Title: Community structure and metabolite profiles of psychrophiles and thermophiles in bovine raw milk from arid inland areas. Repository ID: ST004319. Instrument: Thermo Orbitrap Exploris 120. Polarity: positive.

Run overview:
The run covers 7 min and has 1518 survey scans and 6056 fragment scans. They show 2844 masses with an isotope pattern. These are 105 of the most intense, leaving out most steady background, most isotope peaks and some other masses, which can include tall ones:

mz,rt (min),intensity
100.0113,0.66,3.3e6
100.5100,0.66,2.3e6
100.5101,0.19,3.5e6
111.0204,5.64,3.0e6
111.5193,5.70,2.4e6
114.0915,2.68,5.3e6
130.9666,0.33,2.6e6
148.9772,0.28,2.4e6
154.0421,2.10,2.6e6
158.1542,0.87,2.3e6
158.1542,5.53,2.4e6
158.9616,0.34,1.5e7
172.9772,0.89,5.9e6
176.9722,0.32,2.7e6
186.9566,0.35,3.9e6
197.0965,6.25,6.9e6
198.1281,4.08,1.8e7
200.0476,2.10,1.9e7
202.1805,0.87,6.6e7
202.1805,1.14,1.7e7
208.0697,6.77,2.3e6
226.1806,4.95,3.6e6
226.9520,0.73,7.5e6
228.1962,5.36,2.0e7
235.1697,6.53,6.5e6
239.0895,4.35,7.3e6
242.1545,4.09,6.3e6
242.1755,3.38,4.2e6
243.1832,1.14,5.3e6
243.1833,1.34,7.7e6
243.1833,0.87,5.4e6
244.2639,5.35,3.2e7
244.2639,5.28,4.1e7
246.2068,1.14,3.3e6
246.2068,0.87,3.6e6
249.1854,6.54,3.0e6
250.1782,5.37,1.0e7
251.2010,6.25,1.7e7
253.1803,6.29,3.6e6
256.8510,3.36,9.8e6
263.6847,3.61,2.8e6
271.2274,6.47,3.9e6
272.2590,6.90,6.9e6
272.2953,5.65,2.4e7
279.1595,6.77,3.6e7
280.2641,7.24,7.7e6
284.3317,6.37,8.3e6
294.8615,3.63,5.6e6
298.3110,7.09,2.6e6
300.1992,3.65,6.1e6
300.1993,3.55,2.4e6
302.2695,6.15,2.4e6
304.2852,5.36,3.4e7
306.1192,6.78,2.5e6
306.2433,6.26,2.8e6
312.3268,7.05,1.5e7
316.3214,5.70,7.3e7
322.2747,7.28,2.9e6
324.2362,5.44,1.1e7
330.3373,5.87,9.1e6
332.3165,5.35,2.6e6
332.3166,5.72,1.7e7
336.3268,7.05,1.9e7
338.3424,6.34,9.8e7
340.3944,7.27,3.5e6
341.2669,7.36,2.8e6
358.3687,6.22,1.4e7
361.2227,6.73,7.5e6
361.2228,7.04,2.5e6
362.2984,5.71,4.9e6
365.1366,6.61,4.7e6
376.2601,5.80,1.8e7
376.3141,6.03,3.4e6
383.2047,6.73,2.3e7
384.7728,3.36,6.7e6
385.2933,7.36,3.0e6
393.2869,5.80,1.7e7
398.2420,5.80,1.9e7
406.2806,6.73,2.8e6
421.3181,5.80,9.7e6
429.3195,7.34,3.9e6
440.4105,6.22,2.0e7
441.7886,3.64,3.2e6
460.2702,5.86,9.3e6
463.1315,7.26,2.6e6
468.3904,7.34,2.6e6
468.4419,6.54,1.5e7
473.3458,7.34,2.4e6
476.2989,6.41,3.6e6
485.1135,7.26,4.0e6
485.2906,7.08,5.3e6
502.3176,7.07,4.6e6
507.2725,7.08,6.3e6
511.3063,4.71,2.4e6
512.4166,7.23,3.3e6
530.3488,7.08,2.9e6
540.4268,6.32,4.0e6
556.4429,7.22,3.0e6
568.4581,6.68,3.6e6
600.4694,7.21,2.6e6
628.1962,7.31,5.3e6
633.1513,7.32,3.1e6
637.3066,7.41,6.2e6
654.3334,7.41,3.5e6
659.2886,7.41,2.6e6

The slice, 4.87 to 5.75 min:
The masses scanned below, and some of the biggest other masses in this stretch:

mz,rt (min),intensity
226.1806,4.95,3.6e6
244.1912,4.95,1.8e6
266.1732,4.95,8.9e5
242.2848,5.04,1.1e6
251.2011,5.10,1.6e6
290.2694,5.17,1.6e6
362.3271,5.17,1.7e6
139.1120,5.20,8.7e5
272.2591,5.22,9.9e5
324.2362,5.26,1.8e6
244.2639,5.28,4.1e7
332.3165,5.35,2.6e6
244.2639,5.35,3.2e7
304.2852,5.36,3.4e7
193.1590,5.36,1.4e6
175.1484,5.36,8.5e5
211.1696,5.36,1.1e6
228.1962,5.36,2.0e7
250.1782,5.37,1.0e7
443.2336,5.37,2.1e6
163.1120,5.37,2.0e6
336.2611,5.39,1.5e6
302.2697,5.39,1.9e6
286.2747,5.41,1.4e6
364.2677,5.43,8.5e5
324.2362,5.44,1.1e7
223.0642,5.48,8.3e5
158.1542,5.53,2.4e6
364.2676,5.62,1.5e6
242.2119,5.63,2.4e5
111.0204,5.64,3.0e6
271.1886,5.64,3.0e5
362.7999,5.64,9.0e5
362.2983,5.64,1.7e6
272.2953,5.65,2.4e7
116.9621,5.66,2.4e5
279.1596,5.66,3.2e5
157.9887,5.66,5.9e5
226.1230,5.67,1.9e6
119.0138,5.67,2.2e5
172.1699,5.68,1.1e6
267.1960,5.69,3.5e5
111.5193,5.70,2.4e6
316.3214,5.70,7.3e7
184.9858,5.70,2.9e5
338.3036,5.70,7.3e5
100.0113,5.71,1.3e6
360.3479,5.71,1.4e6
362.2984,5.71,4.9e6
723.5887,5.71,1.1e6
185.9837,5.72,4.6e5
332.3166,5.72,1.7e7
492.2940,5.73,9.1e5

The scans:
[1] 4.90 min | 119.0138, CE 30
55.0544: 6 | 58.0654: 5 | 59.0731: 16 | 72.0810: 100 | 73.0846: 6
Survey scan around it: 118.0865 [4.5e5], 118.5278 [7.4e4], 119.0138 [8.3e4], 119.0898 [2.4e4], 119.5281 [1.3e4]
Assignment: Unassigned. The spectrum may be mixed.

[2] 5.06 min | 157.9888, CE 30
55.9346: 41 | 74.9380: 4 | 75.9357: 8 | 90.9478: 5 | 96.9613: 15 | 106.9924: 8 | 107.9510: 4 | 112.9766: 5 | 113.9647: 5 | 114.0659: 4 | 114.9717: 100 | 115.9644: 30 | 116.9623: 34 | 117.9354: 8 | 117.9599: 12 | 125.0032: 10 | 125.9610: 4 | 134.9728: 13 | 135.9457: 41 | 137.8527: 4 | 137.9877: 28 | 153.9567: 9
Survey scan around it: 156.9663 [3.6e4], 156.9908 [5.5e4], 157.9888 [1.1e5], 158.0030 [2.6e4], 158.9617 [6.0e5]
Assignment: Likely inorganic or metal-containing ion.

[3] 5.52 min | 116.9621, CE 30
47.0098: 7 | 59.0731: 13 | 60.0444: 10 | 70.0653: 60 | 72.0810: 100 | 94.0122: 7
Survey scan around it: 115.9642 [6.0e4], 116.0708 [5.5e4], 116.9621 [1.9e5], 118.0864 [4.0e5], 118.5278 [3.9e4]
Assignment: No annotation.

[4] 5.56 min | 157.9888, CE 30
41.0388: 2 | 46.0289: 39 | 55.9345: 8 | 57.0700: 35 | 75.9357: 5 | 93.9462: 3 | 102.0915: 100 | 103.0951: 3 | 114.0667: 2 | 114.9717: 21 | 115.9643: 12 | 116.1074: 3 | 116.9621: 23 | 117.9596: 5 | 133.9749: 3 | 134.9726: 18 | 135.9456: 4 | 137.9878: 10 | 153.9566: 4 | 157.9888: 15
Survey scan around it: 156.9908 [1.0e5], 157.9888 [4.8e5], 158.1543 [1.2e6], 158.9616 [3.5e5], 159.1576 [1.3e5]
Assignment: Likely inorganic or metal-containing ion. A better scan would help confirm this. The spectrum may be mixed.

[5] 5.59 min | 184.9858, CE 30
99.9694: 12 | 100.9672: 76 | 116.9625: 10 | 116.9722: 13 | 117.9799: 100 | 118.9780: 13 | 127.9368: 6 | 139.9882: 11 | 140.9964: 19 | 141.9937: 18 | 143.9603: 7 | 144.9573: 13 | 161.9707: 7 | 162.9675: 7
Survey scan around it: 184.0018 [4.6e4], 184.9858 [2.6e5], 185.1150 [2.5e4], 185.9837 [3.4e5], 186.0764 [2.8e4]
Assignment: Likely inorganic or metal-containing ion.

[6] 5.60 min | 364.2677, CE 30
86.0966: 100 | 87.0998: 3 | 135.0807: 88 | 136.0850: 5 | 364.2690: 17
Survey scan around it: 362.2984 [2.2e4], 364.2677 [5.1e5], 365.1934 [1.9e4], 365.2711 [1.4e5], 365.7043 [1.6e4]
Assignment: Tentative formulas, best first: C22H38NOS+, score 0.51. The first would be C22H37NOS as [M+H]+. Assuming C22H38NOS+: fragment formulas: 135.0807 C9H11O+, 86.0966 C5H12N+.

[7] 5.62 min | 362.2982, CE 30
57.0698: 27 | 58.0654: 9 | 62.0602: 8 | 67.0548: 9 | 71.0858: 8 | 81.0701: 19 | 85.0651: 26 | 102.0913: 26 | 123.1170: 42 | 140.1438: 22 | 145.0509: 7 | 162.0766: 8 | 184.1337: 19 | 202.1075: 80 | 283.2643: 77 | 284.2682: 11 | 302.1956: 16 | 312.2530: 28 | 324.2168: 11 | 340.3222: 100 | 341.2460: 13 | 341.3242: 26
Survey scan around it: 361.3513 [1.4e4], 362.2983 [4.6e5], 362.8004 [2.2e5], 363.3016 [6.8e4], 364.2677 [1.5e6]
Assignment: Likely multiply charged ion. This ion alone may not settle the call.

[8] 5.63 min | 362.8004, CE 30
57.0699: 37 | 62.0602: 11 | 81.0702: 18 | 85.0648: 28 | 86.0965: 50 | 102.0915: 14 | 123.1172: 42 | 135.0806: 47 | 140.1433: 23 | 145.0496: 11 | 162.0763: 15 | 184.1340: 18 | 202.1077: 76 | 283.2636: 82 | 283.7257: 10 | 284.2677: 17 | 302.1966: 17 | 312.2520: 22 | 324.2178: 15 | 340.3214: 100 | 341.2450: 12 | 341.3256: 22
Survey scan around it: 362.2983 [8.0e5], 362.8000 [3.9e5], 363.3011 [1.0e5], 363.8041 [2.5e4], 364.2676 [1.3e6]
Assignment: Likely multiply charged ion. This ion alone may not settle the call. The spectrum may be mixed.

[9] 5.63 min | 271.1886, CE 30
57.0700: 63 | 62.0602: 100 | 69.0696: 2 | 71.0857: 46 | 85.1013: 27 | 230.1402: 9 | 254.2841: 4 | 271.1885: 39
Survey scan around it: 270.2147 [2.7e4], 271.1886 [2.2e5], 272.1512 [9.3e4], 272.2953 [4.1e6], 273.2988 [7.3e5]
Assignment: No confident match or formula.

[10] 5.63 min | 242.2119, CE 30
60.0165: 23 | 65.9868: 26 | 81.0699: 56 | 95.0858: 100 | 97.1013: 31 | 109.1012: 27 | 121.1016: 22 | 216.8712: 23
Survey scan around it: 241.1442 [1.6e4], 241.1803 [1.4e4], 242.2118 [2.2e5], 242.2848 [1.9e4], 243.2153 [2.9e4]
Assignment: The ion is C14H28NO2+.
Peaks: 81.0699 C6H9+; 95.0858 C7H11+; 97.1013 C7H13+; 109.1012 C8H13+; 121.1016 C9H13+

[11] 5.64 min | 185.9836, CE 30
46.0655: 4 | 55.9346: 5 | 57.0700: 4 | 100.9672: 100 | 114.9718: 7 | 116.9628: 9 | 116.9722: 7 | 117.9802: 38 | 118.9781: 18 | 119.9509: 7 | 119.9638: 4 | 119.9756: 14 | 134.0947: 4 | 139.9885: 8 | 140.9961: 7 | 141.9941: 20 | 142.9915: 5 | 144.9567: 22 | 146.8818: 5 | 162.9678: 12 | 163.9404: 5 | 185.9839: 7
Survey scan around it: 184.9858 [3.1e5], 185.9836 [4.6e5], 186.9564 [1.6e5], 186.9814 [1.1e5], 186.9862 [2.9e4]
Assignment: Likely inorganic or metal-containing ion.

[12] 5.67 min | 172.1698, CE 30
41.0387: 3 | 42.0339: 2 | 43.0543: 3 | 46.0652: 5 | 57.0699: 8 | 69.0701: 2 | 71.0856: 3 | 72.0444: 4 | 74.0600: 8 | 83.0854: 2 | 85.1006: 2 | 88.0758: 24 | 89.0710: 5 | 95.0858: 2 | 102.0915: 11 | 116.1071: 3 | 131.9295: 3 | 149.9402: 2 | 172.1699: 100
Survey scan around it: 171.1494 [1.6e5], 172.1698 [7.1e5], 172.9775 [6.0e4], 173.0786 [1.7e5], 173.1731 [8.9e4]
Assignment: [M+H]+ of C10H21NO, probably Decanamide, CCCCCCCCCC(N)=O. Class: Fatty Acyls.
Peaks: 41.0387 C3H5+; 42.0339 C2H4N+; 43.0543 C3H7+; 46.0652 C2H8N+; 57.0699 C4H9+; 69.0701 C5H9+; 71.0856 C5H11+; 72.0444 C3H6NO+; 74.0600 C3H8NO+ loss of C7H14; 83.0854 C6H11+ loss of C4H11NO; 85.1006 C6H13+ loss of C4H9NO; 88.0758 C4H10NO+ loss of C6H12; 95.0858 C7H11+; 102.0915 C5H12NO+ loss of C5H10; 116.1071 C6H14NO+ loss of C4H8; 172.1699 C10H22NO+ (precursor)
Structure candidates for C10H21NO [M+H]+, most likely first: Decanamide, CCCCCCCCCC(N)=O (0.71); other (0.29)

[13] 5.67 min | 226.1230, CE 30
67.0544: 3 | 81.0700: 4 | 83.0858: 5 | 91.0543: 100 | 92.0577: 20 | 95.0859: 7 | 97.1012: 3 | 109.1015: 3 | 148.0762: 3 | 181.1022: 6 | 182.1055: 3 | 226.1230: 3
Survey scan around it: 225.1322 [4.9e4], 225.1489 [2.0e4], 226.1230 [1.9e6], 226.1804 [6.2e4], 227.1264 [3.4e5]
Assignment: The ion is C15H16NO+.
Peaks: 83.0858 C6H11+; 91.0543 C7H7+; 95.0859 C7H11+; 181.1022 C14H13+ loss of CH3NO; 226.1230 C15H16NO+ (precursor)

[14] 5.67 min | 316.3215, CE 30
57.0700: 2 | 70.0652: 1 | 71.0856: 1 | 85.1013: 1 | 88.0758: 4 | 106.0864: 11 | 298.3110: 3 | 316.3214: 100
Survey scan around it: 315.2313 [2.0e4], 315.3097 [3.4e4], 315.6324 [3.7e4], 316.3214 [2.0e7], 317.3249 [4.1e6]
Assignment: The ion is C19H42NO2+.
Peaks: 57.0700 C4H9+; 71.0856 C5H11+; 85.1013 C6H13+; 298.3110 C19H40NO+ loss of H2O; 316.3214 C19H42NO2+ (precursor)

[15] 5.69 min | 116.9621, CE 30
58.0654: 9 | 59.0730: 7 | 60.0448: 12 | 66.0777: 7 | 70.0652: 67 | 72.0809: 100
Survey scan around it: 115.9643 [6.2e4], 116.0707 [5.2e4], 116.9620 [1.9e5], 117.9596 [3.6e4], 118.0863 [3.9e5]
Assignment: Not annotated.

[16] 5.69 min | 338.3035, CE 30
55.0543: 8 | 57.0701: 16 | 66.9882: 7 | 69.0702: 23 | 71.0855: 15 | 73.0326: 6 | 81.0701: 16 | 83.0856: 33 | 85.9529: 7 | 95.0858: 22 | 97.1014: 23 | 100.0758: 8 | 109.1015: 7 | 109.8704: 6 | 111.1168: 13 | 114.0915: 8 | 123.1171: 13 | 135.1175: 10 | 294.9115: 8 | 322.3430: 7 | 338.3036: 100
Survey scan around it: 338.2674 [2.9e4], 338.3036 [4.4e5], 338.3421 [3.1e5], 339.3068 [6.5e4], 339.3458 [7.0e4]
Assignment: The ion is C19H41NNaO2+. This ion alone may not settle the call.
Peaks: 55.0543 C4H7+; 57.0701 C4H9+; 69.0702 C5H9+; 71.0855 C5H11+; 81.0701 C6H9+; 83.0856 C6H11+; 95.0858 C7H11+; 97.1014 C7H13+; 100.0758 C5H10NO+; 109.1015 C8H13+; 111.1168 C8H15+; 114.0915 C6H12NO+; 123.1171 C9H15+; 135.1175 C10H15+; 338.3036 C19H41NNaO2+ (precursor)

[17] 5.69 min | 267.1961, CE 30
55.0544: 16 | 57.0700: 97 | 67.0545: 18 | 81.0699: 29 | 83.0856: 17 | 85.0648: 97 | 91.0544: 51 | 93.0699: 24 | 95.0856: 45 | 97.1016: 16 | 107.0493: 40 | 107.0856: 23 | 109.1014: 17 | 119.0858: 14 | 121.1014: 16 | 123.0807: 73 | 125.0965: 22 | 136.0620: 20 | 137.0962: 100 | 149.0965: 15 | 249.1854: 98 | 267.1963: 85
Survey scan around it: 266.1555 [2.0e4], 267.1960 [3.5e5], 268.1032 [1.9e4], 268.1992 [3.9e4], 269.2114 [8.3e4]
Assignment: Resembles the [M+H-2H2O]+ spectrum of FA 18:2;O3 (m/z 293.2111); the precursor differs by -C2H2. That gives C16H27O3+. The link is tentative.
Peaks: 55.0544 C4H7+; 57.0700 C4H9+; 67.0545 C5H7+; 81.0699 C6H9+; 83.0856 C6H11+; 91.0544 C7H7+; 93.0699 C7H9+; 95.0856 C7H11+; 97.1016 C7H13+; 107.0493 C7H7O+; 107.0856 C8H11+; 109.1014 C8H13+; 119.0858 C9H11+; 121.1014 C9H13+; 123.0807 C8H11O+; 125.0965 C8H13O+; 137.0962 C9H13O+; 149.0965 C10H13O+; 249.1854 C16H25O2+ loss of H2O; 267.1963 C16H27O3+ (precursor)

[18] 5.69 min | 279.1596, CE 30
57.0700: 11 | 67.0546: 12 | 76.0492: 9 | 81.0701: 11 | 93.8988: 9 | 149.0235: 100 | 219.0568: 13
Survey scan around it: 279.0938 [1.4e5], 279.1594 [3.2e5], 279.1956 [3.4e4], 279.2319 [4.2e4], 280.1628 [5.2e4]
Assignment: [M+H]+ of C16H22O4; probably Dibutyl phthalate, CCCCOC(=O)c1ccccc1C(=O)OCCCC or a near isomer. Class: Benzene and substituted derivatives.
Peaks: 57.0700 C4H9+; 67.0546 C5H7+; 81.0701 C6H9+; 149.0235 C8H5O3+

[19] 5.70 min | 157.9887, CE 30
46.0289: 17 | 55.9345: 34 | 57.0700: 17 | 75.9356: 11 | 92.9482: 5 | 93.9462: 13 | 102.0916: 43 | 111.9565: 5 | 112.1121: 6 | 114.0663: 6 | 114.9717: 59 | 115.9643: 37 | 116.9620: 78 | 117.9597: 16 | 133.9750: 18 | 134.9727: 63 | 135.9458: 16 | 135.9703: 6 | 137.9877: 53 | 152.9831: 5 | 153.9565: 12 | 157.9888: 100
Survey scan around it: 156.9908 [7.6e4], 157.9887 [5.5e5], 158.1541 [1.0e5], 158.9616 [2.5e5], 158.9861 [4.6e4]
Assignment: Likely inorganic or metal-containing ion.

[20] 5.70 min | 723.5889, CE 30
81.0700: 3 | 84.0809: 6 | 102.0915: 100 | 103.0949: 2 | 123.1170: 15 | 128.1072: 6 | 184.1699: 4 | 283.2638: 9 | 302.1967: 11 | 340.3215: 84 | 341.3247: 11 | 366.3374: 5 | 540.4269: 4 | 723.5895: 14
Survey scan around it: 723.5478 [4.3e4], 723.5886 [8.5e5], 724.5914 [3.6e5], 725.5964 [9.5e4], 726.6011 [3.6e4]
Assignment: Likely formula C42H78N2O7 ([M+H]+, ion C42H79N2O7+).
Peaks: 84.0809 C5H10N+; 102.0915 C5H12NO+; 123.1170 C9H15+; 128.1072 C7H14NO+; 283.2638 C18H35O2+; 302.1967 C15H28NO5+; 340.3215 C21H42NO2+; 366.3374 C23H44NO2+; 540.4269 C31H58NO6+; 723.5895 C42H79N2O7+ (precursor)
Structure candidates for C42H78N2O7 [M+H]+, most likely first: CCCCCCCCCCCCCCCC(=O)OCCN1C(C)(C)CC(OC(=O)CCC(=O)OC2CC(C)(C)N(CCO)C(C)(C)C2)CC1(C)C (in silico) (0.19); other (0.81)

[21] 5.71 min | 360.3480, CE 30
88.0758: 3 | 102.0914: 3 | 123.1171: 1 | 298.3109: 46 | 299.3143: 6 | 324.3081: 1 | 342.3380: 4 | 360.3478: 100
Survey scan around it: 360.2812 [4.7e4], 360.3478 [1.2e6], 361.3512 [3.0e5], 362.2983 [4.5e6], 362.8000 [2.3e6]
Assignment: Likely formula C21H45NO3 ([M+H]+, ion C21H46NO3+).
Peaks: 88.0758 C4H10NO+; 102.0914 C5H12NO+; 298.3109 C19H40NO+ loss of C2H6O2; 342.3380 C21H44NO2+ loss of H2O; 360.3478 C21H46NO3+ (precursor)
Structure candidates for C21H45NO3 [M+H]+, most likely first: CCCCCCCCCCCCCCCN(CCO)CCOCCO (in silico) (0.21); other (0.79)

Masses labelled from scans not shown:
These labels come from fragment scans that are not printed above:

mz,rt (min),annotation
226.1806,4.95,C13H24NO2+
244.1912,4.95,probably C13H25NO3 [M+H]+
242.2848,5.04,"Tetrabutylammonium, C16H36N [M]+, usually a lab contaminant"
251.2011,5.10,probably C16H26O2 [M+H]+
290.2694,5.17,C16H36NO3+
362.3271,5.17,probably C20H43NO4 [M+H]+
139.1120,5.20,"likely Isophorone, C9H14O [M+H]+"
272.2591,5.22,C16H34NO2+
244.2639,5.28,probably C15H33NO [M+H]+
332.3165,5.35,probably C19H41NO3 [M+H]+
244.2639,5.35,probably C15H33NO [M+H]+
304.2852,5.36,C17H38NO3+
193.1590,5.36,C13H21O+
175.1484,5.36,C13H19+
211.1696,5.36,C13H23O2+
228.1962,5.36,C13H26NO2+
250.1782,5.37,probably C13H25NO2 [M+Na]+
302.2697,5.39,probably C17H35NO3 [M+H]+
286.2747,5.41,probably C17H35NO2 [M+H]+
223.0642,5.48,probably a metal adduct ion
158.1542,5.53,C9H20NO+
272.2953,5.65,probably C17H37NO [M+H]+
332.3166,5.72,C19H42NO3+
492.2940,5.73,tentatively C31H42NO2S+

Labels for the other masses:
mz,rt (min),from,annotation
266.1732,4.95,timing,probably [M+Na]+ of the molecule that gives 244.1912 (C13H25NO3)
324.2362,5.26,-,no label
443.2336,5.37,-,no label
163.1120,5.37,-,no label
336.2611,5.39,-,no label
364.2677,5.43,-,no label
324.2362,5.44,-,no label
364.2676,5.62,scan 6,no label
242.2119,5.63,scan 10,C14H28NO2+
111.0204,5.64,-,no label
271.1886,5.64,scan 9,no label
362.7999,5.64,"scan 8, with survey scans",probably an isotope peak of 362.2983
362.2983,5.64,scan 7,probably a multiply charged ion
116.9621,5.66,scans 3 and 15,no label
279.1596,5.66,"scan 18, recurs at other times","likely Dibutyl phthalate or an isomer, C16H22O4 [M+H]+, usually a lab contaminant (perhaps background, or a peak's tail)"
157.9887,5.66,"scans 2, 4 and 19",probably an inorganic or metal-containing ion
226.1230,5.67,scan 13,C15H16NO+
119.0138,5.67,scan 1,no label
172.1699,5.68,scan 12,"likely Decanamide, C10H21NO [M+H]+"
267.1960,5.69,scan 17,C16H27O3+
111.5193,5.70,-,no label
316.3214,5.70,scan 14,C19H42NO2+
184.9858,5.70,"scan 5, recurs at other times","probably an inorganic or metal-containing ion (perhaps background, or a peak's tail)"
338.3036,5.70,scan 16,probably C19H41NNaO2+
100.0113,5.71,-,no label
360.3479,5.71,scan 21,probably C21H45NO3 [M+H]+
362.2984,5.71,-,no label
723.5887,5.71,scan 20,probably C42H78N2O7 [M+H]+
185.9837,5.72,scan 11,probably an inorganic or metal-containing ion

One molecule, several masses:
- At 4.95 min, 2 masses probably come from one molecule, C13H25NO3: 244.1912 [M+H]+ and 266.1732 [M+Na]+.